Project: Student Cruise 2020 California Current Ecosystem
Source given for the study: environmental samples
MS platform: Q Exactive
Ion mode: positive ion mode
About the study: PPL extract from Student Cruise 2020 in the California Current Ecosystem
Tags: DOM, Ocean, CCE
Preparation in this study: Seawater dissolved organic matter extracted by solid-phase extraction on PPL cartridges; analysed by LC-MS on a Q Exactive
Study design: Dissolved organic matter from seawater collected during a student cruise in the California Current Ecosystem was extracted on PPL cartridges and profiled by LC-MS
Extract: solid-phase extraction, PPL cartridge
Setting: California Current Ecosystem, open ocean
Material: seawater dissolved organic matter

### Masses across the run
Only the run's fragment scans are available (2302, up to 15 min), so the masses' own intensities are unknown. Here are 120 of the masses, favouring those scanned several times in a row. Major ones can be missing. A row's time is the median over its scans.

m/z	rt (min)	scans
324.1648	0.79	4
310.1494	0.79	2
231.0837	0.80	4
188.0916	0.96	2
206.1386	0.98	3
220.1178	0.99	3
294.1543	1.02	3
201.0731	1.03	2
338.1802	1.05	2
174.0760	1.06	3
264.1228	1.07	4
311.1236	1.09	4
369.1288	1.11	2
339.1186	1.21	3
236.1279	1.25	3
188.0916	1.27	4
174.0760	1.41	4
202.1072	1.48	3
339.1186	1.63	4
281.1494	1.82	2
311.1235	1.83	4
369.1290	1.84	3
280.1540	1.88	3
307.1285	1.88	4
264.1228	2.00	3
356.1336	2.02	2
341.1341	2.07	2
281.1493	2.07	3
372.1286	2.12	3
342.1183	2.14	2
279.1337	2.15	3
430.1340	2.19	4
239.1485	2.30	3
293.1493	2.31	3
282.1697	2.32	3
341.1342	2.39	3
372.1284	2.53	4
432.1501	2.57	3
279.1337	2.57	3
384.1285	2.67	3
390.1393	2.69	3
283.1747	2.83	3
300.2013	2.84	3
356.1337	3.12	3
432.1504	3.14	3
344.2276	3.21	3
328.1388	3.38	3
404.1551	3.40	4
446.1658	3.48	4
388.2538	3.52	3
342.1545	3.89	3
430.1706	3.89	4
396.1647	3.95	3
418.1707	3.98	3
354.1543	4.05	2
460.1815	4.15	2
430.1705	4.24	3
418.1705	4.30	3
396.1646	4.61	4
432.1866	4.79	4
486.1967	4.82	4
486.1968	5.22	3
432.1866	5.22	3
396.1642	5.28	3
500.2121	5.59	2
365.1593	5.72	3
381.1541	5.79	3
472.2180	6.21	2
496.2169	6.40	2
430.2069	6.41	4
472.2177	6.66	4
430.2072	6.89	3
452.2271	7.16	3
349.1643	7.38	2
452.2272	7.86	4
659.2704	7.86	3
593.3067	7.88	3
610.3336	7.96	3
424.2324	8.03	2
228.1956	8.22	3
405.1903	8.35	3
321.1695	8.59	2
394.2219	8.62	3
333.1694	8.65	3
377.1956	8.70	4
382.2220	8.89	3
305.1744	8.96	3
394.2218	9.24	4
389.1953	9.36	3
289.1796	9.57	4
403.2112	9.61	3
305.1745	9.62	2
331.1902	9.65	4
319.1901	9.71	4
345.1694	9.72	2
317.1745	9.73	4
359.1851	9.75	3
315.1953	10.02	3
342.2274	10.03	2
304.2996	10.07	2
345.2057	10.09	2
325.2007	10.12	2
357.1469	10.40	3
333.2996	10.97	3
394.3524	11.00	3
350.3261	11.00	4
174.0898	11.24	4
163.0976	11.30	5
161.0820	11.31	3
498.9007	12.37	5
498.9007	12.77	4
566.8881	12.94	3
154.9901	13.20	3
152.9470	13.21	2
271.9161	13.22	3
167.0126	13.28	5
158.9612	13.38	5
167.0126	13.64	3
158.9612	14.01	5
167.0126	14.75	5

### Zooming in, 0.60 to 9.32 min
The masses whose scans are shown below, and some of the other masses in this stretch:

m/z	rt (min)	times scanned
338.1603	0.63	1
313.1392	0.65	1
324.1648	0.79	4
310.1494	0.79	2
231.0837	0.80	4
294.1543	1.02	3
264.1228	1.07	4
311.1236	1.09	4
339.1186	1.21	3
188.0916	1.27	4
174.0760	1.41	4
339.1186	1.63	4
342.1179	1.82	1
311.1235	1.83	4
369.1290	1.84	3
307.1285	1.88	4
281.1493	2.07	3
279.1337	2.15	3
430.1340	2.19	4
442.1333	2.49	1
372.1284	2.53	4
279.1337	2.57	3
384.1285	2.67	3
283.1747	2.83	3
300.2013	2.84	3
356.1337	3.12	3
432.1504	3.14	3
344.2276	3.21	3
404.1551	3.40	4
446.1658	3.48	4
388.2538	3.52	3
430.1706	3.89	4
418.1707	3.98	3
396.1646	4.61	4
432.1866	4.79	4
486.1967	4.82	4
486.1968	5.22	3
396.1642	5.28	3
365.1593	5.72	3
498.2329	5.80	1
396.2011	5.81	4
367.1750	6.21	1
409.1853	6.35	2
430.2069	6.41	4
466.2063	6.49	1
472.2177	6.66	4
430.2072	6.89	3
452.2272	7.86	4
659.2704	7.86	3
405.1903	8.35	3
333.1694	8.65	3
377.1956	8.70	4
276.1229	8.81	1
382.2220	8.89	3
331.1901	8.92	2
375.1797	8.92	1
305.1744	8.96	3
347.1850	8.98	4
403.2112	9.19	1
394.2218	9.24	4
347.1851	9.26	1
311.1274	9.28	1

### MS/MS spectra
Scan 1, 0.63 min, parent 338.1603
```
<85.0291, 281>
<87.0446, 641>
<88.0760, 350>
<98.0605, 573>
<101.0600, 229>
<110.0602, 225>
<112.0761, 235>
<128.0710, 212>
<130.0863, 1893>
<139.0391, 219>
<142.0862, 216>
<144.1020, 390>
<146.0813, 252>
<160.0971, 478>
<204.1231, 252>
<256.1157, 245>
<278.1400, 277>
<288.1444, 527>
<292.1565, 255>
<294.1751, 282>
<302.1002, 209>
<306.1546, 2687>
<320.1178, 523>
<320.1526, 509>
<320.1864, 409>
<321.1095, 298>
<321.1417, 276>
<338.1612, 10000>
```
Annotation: Losses from the precursor: C2H4O2 to 278.1400. Small ions: 160.0971 C7H14NO3+, 146.0813 C6H12NO3+, 144.1020 C7H14NO2+, 139.0391 C7H7O3+, 130.0863 C6H12NO2+, 128.0710 C6H10NO2+, 112.0761 C6H10NO+, 110.0602 C6H8NO+, 101.0600 C5H9O2+, 98.0605 C5H8NO+, 88.0760 C4H10NO+, 87.0446 C4H7O2+, 85.0291 C4H5O2+.

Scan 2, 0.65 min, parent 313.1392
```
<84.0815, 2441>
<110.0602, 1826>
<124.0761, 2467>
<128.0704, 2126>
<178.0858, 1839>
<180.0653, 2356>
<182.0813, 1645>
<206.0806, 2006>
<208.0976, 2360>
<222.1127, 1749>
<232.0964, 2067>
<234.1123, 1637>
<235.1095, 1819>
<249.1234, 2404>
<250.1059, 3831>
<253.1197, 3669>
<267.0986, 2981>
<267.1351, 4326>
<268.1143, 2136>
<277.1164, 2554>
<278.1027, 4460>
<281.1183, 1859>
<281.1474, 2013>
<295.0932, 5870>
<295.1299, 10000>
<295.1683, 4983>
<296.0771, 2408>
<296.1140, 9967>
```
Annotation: Losses from the precursor: NH3 to 296.1140, H2O to 295.1299, H2O + NH3 to 278.1027, CH2O2 to 267.1351. Small ions: 124.0761 C7H10NO+, 110.0602 C6H8NO+, 84.0815 C5H10N+.

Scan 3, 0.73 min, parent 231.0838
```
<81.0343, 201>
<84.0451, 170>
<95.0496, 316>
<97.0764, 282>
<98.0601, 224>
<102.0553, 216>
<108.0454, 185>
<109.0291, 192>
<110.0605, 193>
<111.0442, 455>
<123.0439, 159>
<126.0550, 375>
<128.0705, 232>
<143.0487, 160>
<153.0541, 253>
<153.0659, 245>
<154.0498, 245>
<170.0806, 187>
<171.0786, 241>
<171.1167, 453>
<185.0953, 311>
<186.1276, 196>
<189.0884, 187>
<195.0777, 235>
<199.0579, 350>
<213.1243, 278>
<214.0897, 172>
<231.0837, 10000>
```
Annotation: Ion formula probably C8H16NaO6+. A better scan would help confirm this.

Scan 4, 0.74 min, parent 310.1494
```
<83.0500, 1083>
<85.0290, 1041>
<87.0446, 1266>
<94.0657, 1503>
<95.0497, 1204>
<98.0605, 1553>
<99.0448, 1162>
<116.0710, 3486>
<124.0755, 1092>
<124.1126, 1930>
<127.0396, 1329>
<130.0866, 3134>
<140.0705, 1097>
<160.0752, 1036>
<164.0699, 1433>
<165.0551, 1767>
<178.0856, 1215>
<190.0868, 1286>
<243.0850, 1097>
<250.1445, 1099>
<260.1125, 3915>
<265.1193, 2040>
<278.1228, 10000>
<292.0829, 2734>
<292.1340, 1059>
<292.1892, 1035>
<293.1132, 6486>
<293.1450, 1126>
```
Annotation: Ion C12H24NO8+, likely [M+H]+ of C12H23NO8; structure open.

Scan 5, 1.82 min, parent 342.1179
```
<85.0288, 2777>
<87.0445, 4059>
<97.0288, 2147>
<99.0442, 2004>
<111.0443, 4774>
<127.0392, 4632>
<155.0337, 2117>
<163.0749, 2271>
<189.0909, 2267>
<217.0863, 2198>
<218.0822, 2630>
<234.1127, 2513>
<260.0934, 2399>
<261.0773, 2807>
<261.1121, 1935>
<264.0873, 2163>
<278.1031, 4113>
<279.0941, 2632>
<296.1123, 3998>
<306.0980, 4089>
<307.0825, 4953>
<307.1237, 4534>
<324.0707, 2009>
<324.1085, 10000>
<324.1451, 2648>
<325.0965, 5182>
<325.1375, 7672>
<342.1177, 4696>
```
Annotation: Ion C15H20NO8+, likely [M+H]+ of C15H19NO8; structure open. (p = 0.85).
Annotated peaks:
342.1177 precursor
324.1085 C15H18NO7+
307.0825 C15H15O7+
306.0980 C15H16NO6+
278.1031 C14H16NO5+
264.0873 C13H14NO5+
261.0773 C14H13O5+
260.0934 C14H14NO4+
234.1127 C13H16NO3+
218.0822 C12H12NO3+
217.0863 C13H13O3+
189.0909 C12H13O2+
163.0749 C10H11O2+
155.0337 C7H7O4+
127.0392 C6H7O3+
111.0443 C6H7O2+
99.0442 C5H7O2+
97.0288 C5H5O2+
87.0445 C4H7O2+
85.0288 C4H5O2+

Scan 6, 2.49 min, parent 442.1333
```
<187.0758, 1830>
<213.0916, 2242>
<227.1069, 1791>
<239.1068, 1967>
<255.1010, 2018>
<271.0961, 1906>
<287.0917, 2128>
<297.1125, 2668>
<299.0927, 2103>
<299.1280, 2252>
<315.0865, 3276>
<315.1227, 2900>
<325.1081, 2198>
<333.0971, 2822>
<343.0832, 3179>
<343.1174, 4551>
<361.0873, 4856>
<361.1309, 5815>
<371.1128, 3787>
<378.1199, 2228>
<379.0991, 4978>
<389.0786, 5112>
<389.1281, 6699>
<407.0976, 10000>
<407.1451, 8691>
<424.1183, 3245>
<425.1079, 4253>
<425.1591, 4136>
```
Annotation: Losses from the precursor: NH3 to 425.1079, H2O + NH3 to 407.0976, CH2O2 + H2O to 378.1199.

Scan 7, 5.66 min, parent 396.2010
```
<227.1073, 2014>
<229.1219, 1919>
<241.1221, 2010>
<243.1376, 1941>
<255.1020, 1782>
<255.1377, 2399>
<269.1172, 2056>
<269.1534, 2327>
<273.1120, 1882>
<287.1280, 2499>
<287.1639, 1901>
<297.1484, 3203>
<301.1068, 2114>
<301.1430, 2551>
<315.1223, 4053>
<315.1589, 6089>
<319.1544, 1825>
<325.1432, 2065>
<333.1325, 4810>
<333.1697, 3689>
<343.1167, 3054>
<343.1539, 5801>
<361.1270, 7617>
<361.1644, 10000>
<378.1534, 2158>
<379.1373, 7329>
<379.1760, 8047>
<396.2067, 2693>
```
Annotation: Ion C20H30NO7+, likely [M+NH4]+ of C20H26O7; structure open.

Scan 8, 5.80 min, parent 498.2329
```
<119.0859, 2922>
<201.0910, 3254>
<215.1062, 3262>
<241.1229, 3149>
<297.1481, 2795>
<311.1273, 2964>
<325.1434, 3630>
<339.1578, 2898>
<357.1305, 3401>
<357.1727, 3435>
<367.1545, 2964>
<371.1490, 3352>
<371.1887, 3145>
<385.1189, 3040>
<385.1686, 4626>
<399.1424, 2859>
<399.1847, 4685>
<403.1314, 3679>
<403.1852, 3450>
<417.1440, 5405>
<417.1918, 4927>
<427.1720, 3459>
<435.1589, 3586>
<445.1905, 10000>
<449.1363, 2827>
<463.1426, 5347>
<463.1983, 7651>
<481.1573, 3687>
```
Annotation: Ion formula probably C24H36NO10+. This spectrum alone may not be enough to confirm it.

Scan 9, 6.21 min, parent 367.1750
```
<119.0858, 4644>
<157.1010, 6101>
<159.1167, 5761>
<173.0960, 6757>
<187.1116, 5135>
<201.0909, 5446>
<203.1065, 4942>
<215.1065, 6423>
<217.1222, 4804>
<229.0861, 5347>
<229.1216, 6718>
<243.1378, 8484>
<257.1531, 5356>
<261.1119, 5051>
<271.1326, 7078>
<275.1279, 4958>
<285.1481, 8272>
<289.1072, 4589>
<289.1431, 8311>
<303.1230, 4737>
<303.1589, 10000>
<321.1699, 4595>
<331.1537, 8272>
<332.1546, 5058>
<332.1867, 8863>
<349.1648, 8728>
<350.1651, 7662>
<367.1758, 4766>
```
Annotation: Ion C19H27O7+, likely [M+H]+ of C19H26O7; structure open. (p = 0.96).
Annotated peaks:
367.1758 precursor
349.1648 C19H25O6+
321.1699 C18H25O5+
303.1230 C17H19O5+
289.1072 C16H17O5+
275.1279 C16H19O4+
243.1378 C16H19O2+
217.1222 C14H17O2+
215.1065 C14H15O2+
203.1065 C13H15O2+
201.0909 C13H13O2+
187.1116 C13H15O+
159.1167 C12H15+
157.1010 C12H13+
119.0858 C9H11+

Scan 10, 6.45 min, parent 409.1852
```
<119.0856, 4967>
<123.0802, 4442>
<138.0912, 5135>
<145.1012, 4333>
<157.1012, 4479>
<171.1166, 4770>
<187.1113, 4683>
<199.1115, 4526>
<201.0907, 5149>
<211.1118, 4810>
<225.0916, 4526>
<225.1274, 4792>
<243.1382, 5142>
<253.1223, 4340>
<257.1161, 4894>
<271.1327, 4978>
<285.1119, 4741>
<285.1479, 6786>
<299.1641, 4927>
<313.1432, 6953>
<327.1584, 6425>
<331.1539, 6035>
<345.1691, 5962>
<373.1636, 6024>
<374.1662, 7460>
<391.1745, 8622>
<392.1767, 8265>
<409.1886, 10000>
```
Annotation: The ion is C21H29O8+.

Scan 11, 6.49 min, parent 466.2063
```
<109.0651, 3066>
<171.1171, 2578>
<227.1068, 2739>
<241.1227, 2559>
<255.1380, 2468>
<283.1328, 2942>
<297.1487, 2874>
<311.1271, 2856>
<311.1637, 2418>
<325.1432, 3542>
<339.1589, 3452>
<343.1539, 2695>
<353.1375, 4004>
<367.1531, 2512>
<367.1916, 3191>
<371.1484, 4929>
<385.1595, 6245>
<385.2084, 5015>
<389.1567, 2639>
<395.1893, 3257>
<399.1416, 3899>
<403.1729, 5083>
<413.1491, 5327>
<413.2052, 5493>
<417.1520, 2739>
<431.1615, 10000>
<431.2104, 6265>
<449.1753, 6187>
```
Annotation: The ion is C23H32NO9+.

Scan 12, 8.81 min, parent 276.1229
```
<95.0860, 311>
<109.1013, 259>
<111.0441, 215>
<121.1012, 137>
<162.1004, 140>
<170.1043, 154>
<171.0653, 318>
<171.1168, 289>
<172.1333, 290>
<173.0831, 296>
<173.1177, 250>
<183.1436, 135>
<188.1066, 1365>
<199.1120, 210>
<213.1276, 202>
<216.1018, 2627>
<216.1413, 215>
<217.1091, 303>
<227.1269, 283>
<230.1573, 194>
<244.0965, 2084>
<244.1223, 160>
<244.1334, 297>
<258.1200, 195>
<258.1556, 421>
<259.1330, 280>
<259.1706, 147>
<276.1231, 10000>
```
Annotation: The ion is C15H18NO4+.

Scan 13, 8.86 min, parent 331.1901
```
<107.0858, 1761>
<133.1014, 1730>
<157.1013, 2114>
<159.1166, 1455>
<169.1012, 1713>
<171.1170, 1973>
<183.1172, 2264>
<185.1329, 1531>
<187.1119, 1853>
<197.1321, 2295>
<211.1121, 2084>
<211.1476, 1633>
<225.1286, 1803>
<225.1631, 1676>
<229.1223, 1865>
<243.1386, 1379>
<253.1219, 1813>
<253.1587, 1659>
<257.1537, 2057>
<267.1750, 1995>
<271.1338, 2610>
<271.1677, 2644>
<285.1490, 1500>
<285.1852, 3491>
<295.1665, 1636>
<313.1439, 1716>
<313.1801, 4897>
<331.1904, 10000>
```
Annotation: The ion is C20H27O4+. (p = 1.00).
Annotated peaks:
331.1904 precursor
313.1801 C20H25O3+
285.1852 C19H25O2+
285.1490 C18H21O3+
271.1338 C17H19O3+
267.1750 C19H23O+
257.1537 C17H21O2+
253.1587 C18H21O+
243.1386 C16H19O2+
229.1223 C15H17O2+
225.1286 C16H17O+
211.1121 C15H15O+
187.1119 C13H15O+
185.1329 C14H17+
183.1172 C14H15+
171.1170 C13H15+
169.1012 C13H13+
159.1166 C12H15+
157.1013 C12H13+
133.1014 C10H13+
107.0858 C8H11+

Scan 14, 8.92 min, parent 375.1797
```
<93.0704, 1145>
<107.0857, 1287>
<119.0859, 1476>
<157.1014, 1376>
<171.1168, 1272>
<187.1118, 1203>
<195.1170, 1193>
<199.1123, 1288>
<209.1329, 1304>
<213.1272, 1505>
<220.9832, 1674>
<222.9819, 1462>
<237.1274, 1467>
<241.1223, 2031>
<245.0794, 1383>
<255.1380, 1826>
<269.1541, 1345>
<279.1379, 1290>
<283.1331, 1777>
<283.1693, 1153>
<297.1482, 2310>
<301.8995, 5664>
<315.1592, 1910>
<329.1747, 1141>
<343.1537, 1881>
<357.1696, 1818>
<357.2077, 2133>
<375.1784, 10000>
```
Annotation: Losses from the precursor: H2O to 357.1696, C2H4O2 to 315.1592, C6H10O5 to 213.1272, C6H12O6 to 195.1170. Small ions: 157.1014 C12H13+, 119.0859 C9H11+, 107.0857 C8H11+, 93.0704 C7H9+.

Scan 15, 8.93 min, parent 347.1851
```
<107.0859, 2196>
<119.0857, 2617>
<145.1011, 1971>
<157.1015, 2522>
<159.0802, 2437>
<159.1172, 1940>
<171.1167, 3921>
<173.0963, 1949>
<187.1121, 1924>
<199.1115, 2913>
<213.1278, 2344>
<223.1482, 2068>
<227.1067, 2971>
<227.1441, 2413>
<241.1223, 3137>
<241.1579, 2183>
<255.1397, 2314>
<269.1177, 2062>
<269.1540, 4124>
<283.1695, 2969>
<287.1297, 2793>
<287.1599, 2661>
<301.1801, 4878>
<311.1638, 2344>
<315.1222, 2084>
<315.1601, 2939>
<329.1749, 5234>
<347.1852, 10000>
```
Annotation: The ion is C20H27O5+. (p = 0.99).
Annotated peaks:
347.1852 precursor
329.1749 C20H25O4+
315.1601 C19H23O4+
301.1801 C19H25O3+
287.1297 C17H19O4+
283.1695 C19H23O2+
269.1540 C18H21O2+
269.1177 C17H17O3+
255.1397 C17H19O2+
241.1223 C16H17O2+
227.1441 C16H19O+
227.1067 C15H15O2+
223.1482 C17H19+
213.1278 C15H17O+
199.1115 C14H15O+
187.1121 C13H15O+
171.1167 C13H15+
159.1172 C12H15+
159.0802 C11H11O+
157.1015 C12H13+
145.1011 C11H13+
119.0857 C9H11+
107.0859 C8H11+

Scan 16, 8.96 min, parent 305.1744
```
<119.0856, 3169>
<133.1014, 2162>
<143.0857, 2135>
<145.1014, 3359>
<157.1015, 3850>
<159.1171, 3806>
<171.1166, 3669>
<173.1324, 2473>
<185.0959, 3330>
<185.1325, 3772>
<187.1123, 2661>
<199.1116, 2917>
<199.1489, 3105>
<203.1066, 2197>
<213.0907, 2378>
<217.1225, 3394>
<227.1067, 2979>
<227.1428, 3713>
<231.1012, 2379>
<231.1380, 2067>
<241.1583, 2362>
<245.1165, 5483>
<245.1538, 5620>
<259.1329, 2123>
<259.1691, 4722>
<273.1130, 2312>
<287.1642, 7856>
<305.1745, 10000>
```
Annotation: The ion is C18H25O4+. (p = 1.00).
Annotated peaks:
305.1745 precursor
287.1642 C18H23O3+
259.1691 C17H23O2+
259.1329 C16H19O3+
245.1538 C16H21O2+
231.1380 C15H19O2+
227.1428 C16H19O+
227.1067 C15H15O2+
217.1225 C14H17O2+
203.1066 C13H15O2+
199.1489 C15H19+
199.1116 C14H15O+
187.1123 C13H15O+
185.1325 C14H17+
185.0959 C13H13O+
173.1324 C13H17+
171.1166 C13H15+
159.1171 C12H15+
157.1015 C12H13+
145.1014 C11H13+
143.0857 C11H11+
133.1014 C10H13+
119.0856 C9H11+

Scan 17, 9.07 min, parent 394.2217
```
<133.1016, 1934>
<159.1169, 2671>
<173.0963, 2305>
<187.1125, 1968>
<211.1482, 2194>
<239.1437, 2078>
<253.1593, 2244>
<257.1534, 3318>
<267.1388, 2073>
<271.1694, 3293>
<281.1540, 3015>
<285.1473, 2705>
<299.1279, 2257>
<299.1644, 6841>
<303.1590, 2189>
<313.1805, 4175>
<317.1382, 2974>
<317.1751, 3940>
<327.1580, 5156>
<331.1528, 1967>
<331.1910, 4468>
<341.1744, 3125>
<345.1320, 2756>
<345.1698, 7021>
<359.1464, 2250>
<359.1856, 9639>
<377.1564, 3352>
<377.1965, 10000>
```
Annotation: Ion C21H32NO6+, likely [M+NH4]+ of C21H28O6; structure open. (p = 0.96).
Annotated peaks:
377.1965 C21H29O6+
359.1856 C21H27O5+
345.1698 C20H25O5+
331.1910 C20H27O4+
317.1751 C19H25O4+
313.1805 C20H25O3+
299.1644 C19H23O3+
299.1279 C18H19O4+
281.1540 C19H21O2+
271.1694 C18H23O2+
267.1388 C18H19O2+
257.1534 C17H21O2+
253.1593 C18H21O+
211.1482 C16H19+
187.1125 C13H15O+
159.1169 C12H15+
133.1016 C10H13+

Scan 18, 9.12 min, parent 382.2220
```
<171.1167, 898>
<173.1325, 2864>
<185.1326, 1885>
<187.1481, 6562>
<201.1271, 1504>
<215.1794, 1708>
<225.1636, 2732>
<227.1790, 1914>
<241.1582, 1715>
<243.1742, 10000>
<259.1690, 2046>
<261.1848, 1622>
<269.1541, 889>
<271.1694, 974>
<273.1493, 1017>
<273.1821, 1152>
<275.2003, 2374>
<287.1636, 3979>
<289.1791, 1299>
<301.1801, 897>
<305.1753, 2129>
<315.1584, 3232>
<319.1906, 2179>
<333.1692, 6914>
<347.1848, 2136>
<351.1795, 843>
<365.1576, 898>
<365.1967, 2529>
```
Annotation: Ion C20H32NO6+, likely [M+NH4]+ of C20H28O6; structure open. (p = 0.99).
Annotated peaks:
365.1967 C20H29O6+
319.1906 C19H27O4+
305.1753 C18H25O4+
301.1801 C19H25O3+
273.1493 C17H21O3+
271.1694 C18H23O2+
269.1541 C18H21O2+
261.1848 C17H25O2+
243.1742 C17H23O+
225.1636 C17H21+
215.1794 C16H23+
201.1271 C14H17O+
187.1481 C14H19+
185.1326 C14H17+
173.1325 C13H17+
171.1167 C13H15+

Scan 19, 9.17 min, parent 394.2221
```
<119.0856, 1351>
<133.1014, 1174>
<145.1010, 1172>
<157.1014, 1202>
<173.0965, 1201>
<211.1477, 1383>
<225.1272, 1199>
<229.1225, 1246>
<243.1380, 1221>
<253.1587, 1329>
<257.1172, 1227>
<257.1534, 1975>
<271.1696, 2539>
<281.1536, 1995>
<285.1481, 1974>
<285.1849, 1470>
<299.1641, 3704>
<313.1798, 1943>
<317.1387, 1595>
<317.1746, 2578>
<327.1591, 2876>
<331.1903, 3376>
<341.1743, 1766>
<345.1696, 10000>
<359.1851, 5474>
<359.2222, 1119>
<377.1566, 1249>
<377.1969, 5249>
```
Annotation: Ion C21H32NO6+, likely [M+NH4]+ of C21H28O6; structure open. (p = 0.98).
Annotated peaks:
377.1969 C21H29O6+
345.1696 C20H25O5+
327.1591 C20H23O4+
317.1387 C18H21O5+
313.1798 C20H25O3+
285.1849 C19H25O2+
281.1536 C19H21O2+
271.1696 C18H23O2+
253.1587 C18H21O+
243.1380 C16H19O2+
229.1225 C15H17O2+
157.1014 C12H13+
145.1010 C11H13+
133.1014 C10H13+
119.0856 C9H11+

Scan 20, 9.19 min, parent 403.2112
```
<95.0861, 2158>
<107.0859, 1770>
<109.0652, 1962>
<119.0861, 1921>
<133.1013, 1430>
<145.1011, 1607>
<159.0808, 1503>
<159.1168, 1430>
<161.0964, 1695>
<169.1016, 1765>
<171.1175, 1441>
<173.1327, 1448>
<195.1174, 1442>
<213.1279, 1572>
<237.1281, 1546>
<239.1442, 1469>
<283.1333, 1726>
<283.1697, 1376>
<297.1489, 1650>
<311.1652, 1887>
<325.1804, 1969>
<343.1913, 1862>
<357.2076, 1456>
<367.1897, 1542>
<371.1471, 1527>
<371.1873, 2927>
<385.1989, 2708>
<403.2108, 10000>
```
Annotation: The ion is C23H31O6+. (p = 0.99).
Annotated peaks:
403.2108 precursor
371.1873 C22H27O5+
357.2076 C22H29O4+
343.1913 C21H27O4+
325.1804 C21H25O3+
311.1652 C20H23O3+
297.1489 C19H21O3+
283.1697 C19H23O2+
283.1333 C18H19O3+
239.1442 C17H19O+
237.1281 C17H17O+
213.1279 C15H17O+
195.1174 C15H15+
173.1327 C13H17+
171.1175 C13H15+
169.1016 C13H13+
161.0964 C11H13O+
159.1168 C12H15+
159.0808 C11H11O+
145.1011 C11H13+
133.1013 C10H13+
119.0861 C9H11+
109.0652 C7H9O+
107.0859 C8H11+
95.0861 C7H11+

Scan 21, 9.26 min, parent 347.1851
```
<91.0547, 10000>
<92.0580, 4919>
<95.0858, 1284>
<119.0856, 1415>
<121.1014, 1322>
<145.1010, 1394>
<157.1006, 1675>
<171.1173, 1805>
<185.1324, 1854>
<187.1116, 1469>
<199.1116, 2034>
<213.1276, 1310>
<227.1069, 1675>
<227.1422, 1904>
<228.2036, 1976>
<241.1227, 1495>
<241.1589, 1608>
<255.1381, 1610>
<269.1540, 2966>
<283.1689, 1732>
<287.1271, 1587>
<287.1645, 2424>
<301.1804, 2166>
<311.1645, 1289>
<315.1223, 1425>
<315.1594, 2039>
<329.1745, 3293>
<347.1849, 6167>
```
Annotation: The ion is C20H27O5+. (p = 1.00).
Annotated peaks:
347.1849 precursor
315.1594 C19H23O4+
311.1645 C20H23O3+
301.1804 C19H25O3+
287.1645 C18H23O3+
269.1540 C18H21O2+
255.1381 C17H19O2+
241.1589 C17H21O+
241.1227 C16H17O2+
227.1069 C15H15O2+
213.1276 C15H17O+
199.1116 C14H15O+
187.1116 C13H15O+
185.1324 C14H17+
171.1173 C13H15+
145.1010 C11H13+
121.1014 C9H13+
119.0856 C9H11+
95.0858 C7H11+
91.0547 C7H7+

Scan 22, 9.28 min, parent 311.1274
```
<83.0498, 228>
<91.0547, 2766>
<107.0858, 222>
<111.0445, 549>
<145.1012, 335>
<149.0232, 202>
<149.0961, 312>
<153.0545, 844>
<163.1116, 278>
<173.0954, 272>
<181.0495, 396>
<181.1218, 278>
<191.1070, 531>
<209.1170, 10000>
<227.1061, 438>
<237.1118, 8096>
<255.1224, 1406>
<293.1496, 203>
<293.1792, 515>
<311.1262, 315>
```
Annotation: Ion formula probably C19H19O4+.

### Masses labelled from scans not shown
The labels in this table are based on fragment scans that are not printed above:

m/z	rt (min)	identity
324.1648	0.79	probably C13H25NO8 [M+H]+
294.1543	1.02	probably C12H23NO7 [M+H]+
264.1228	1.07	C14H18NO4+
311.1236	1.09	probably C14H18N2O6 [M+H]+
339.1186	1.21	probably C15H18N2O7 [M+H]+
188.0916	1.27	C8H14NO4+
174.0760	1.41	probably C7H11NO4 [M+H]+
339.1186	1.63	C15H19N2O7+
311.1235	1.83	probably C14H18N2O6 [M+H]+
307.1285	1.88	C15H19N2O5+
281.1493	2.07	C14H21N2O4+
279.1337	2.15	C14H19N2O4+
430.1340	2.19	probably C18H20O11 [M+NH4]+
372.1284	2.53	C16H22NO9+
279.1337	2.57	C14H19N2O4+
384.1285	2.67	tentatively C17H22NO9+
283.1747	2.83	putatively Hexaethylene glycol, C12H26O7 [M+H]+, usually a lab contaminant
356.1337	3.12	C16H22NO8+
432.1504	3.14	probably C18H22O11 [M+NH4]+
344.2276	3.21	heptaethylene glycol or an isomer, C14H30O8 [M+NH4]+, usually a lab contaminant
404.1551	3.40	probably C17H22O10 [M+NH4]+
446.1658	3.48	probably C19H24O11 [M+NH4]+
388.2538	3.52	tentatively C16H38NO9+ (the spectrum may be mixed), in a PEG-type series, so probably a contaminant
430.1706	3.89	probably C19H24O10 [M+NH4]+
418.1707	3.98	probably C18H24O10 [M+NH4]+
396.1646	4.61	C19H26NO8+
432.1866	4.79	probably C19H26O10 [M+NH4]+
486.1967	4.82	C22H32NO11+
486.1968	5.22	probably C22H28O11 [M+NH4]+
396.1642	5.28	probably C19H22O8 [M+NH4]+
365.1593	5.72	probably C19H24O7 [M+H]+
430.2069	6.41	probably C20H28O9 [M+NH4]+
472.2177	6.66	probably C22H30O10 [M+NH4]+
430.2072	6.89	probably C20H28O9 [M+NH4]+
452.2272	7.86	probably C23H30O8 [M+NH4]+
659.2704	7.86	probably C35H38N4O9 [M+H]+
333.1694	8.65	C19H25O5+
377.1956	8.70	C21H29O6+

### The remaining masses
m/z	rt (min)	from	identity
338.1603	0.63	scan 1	unassigned
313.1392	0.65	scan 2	unassigned
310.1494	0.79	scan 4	probably C12H23NO8 [M+H]+
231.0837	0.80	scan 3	tentatively C8H16NaO6+
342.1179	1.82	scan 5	probably C15H19NO8 [M+H]+
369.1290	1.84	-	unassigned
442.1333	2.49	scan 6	unassigned
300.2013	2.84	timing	probably [M+NH4]+ of the molecule that gives 283.1747 (putatively Hexaethylene glycol), usually a lab contaminant
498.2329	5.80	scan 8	tentatively C24H36NO10+
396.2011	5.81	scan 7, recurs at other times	probably C20H26O7 [M+NH4]+ (perhaps background, or a peak's tail)
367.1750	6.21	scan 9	probably C19H26O7 [M+H]+
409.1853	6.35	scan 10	probably C21H29O8+
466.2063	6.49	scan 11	probably C23H32NO9+
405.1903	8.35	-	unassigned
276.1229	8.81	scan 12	probably C15H18NO4+
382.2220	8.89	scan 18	probably C20H28O6 [M+NH4]+
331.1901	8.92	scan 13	C20H27O4+
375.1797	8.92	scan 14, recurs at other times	unassigned (perhaps background, or a peak's tail)
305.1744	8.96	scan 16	C18H25O4+
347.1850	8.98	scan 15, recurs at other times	C20H27O5+ (perhaps background, or a peak's tail)
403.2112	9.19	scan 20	C23H31O6+
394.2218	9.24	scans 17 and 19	probably C21H28O6 [M+NH4]+
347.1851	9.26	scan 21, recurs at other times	C20H27O5+ (perhaps background, or a peak's tail)
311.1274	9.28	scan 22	tentatively C19H19O4+

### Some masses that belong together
- At 2.83 min, 2 masses probably come from one molecule, putatively Hexaethylene glycol (C12H26O7), usually a lab contaminant: 283.1747 [M+H]+ and 300.2013 [M+NH4]+.